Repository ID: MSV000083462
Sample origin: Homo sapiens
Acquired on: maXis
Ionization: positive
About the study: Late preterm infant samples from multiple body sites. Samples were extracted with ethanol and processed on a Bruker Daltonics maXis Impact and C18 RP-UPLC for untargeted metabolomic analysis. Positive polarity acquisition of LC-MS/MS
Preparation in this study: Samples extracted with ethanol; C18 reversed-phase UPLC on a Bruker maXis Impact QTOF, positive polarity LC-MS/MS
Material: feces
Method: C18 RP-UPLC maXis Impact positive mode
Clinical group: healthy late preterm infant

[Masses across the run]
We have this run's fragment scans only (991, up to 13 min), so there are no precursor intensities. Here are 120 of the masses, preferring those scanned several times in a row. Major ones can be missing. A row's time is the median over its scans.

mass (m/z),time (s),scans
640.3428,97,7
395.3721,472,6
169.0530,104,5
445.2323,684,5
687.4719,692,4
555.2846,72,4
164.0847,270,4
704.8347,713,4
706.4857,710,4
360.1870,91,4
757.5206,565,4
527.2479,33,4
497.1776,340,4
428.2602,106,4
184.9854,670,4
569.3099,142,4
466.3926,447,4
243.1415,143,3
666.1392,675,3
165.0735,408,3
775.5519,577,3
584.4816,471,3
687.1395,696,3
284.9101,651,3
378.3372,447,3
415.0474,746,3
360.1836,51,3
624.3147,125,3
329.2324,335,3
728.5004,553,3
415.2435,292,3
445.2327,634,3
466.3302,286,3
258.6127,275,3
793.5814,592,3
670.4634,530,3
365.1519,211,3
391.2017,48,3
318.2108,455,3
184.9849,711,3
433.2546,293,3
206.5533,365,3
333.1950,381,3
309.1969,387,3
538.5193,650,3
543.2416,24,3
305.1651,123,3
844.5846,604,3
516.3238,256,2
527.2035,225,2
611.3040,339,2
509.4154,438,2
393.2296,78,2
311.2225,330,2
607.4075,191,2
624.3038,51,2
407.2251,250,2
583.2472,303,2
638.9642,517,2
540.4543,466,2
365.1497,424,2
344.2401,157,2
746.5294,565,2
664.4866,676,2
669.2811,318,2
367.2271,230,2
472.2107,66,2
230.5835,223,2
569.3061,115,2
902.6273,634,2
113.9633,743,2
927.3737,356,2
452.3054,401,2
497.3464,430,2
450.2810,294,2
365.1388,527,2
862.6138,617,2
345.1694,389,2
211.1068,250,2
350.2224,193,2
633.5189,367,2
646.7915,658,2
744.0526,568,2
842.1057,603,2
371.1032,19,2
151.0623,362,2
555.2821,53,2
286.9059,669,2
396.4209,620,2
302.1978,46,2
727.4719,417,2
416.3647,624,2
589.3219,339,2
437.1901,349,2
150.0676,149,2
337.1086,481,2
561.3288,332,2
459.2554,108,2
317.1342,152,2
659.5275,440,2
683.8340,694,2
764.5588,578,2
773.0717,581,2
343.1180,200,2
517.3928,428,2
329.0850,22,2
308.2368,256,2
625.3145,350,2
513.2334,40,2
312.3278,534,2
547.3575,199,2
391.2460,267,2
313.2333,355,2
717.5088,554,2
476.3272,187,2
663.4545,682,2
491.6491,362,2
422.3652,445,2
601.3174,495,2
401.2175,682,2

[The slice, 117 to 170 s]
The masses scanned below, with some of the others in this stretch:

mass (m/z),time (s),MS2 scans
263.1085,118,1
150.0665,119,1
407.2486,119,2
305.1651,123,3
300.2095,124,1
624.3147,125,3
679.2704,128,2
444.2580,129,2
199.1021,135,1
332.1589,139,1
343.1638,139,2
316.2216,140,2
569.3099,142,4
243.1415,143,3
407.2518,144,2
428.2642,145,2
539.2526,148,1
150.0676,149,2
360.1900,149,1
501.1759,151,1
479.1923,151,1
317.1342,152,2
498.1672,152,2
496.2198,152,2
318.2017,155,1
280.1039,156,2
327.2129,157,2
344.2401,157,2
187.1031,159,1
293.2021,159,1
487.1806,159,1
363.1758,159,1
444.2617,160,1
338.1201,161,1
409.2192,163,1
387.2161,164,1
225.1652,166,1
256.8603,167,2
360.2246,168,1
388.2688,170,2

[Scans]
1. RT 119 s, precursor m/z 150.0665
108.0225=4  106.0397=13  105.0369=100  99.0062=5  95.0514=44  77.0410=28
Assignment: C7H8N3O+; most likely C7H7N3O as [M+H]+. No structure assigned. Some main peaks are unassigned, so the spectrum may be mixed.

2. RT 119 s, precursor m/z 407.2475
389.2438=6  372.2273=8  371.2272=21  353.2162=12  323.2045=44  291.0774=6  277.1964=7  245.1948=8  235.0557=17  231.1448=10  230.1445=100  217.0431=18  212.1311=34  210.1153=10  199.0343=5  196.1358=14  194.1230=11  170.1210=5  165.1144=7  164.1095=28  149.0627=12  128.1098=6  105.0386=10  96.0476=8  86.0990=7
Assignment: Neutral losses: 2 H2O to 371.2272, 3 H2O to 353.2162.

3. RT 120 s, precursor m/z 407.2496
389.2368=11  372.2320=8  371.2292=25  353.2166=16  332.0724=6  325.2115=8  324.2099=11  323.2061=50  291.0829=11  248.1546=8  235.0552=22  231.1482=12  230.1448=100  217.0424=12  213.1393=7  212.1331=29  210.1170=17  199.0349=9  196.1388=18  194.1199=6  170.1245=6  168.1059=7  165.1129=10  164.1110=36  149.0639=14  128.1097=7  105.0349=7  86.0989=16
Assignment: Neutral losses: H2O to 389.2368, 2 H2O to 371.2292, 3 H2O to 353.2166.

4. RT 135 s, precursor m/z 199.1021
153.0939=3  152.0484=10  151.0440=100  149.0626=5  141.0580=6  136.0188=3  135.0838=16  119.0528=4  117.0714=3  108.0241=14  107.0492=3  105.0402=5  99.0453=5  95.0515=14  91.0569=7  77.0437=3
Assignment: Likely calcium adduct ion: CaC9H19O2+.

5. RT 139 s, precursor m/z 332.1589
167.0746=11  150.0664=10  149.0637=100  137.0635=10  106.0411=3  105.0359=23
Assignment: Best ion formula, uncertain: C16H27ClNO4+. This spectrum alone may not be enough to confirm it. Some main peaks are unassigned, so the spectrum may be mixed.

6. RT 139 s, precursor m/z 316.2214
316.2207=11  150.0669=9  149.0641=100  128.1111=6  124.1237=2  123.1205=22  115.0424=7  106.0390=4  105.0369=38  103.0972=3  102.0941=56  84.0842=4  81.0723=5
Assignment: Best ion formula, uncertain: C15H30N3O4+. This spectrum alone may not be enough to confirm it. Some main peaks are unassigned, so the spectrum may be mixed.

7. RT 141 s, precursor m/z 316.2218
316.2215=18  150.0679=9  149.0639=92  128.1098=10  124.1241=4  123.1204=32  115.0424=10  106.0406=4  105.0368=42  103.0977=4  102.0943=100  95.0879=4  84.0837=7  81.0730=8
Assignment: Best ion formula, uncertain: C15H30N3O4+. This spectrum alone may not be enough to confirm it. Some main peaks are unassigned, so the spectrum may be mixed.

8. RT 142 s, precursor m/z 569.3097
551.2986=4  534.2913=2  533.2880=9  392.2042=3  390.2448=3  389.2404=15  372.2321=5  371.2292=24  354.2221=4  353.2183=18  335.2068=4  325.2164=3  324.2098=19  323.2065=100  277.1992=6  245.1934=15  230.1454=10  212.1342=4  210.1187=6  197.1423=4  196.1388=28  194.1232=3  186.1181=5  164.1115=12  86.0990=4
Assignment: Tentative formulas, best first: C35H39F2N4O+, score 0.10.

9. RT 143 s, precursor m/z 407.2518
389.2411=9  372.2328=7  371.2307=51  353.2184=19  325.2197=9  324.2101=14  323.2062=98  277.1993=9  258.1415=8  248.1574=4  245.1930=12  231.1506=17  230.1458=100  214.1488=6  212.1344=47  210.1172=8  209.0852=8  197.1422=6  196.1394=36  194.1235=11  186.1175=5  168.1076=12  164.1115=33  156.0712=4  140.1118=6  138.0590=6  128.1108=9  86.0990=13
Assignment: Neutral losses: 2 H2O to 371.2307, 3 H2O to 353.2184.

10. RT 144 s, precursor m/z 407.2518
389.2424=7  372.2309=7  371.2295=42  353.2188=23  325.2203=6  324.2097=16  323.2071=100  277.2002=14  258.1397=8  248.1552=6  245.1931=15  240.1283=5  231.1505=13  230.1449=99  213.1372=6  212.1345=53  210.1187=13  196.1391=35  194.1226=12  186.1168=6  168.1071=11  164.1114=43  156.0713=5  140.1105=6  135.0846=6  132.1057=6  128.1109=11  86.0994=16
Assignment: Neutral losses: 2 H2O to 371.2295, 3 H2O to 353.2188.

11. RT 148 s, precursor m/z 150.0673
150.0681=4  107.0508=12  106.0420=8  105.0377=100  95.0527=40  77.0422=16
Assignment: C7H8N3O+; most likely C7H7N3O as [M+H]+. No structure assigned. Some main peaks are unassigned, so the spectrum may be mixed.

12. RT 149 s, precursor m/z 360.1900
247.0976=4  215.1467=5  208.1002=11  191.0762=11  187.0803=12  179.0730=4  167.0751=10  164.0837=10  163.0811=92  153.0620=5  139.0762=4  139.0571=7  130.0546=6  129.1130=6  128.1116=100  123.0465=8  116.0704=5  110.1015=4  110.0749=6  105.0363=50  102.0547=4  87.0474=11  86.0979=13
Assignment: Low-mass fragments fit 116.0704 C5H10NO2+, 86.0979 C5H12N+.

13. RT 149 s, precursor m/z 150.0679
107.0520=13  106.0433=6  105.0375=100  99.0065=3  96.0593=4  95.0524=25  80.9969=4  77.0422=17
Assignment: Best ion formula, uncertain: C7H8N3O+. A better scan would help confirm this. Some main peaks are unassigned, so the spectrum may be mixed.

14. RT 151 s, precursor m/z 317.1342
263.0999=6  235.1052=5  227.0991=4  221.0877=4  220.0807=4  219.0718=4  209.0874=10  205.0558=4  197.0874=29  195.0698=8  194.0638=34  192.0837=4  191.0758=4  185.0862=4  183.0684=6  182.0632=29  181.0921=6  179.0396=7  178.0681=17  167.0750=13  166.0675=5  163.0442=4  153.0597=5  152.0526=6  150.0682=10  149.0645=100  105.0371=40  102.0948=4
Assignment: Tentative formulas, best first: C17H21N2O2S+, score 0.12.

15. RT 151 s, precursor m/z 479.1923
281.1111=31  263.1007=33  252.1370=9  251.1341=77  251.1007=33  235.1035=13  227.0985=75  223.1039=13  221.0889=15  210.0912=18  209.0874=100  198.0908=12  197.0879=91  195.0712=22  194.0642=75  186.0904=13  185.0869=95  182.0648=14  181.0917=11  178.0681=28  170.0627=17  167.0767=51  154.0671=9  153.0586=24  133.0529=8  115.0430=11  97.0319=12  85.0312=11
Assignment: Tentative formulas, best first: C25H27N4O6+, score 0.11.

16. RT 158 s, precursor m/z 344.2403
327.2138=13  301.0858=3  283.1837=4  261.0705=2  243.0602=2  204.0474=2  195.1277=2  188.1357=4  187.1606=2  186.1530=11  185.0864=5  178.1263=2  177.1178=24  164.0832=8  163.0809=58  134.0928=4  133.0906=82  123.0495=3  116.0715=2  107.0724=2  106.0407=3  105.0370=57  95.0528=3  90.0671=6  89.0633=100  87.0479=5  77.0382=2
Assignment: Neutral losses: NH3 to 327.2138. Best ion formula, uncertain: C18H34NO5+. This spectrum alone may not be enough to confirm it. Some main peaks are unassigned, so the spectrum may be mixed.

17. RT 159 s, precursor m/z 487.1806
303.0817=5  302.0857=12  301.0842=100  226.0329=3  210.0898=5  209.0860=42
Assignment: Best ion formula, uncertain: C22H31O12+. Another ion of the same compound would help confirm this. Some main peaks are unassigned, so the spectrum may be mixed.

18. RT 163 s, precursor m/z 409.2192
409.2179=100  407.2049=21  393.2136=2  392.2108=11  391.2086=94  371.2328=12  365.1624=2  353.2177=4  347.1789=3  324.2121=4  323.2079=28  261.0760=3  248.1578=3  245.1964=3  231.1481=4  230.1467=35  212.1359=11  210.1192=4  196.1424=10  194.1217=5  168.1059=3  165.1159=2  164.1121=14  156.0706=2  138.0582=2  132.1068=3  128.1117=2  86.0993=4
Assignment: Neutral losses: H2O to 391.2086. Tentative formulas, best first: C21H28F3N4O+, score 0.26.

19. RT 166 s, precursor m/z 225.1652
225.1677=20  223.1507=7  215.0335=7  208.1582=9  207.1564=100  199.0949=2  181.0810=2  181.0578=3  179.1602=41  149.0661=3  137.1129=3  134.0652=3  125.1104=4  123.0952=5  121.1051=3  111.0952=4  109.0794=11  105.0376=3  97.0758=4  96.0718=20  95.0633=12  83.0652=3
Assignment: Neutral losses: H2O to 207.1564, CH2O2 to 179.1602.

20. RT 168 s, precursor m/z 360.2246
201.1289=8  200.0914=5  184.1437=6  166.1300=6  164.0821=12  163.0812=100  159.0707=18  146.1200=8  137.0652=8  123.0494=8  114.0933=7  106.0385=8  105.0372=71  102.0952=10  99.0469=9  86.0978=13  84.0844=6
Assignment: Low-mass fragments fit 114.0933 C6H12NO+, 86.0978 C5H12N+.

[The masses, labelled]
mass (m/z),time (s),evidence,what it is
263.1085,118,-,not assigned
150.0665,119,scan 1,probably C7H7N3O [M+H]+ (the spectrum may be mixed)
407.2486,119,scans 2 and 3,not assigned
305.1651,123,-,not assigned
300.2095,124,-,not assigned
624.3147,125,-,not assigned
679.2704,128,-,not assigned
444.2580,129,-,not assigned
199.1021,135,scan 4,probably a calcium adduct ion
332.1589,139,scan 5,tentatively C16H27ClNO4+ (the spectrum may be mixed)
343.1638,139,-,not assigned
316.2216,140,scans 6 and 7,tentatively C15H30N3O4+ (the spectrum may be mixed)
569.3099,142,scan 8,not assigned
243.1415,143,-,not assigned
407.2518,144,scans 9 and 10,not assigned
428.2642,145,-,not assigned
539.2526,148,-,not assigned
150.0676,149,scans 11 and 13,probably C7H7N3O [M+H]+ (the spectrum may be mixed)
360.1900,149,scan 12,not assigned
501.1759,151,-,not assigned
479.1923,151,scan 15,not assigned
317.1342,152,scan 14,not assigned
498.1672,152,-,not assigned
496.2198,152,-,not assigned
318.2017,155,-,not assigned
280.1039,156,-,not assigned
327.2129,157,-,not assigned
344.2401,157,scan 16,"tentatively C18H34NO5+ (the spectrum may be mixed), in a PEG-type series, so probably a contaminant"
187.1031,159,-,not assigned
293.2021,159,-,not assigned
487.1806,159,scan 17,tentatively C22H31O12+ (the spectrum may be mixed)
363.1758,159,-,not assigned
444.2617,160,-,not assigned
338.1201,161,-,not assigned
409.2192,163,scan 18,not assigned
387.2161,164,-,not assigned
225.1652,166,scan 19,not assigned
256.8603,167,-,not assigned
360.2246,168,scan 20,not assigned
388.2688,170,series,"probably a PEG-type polymer or detergent, one of a series with steps of C2H4O"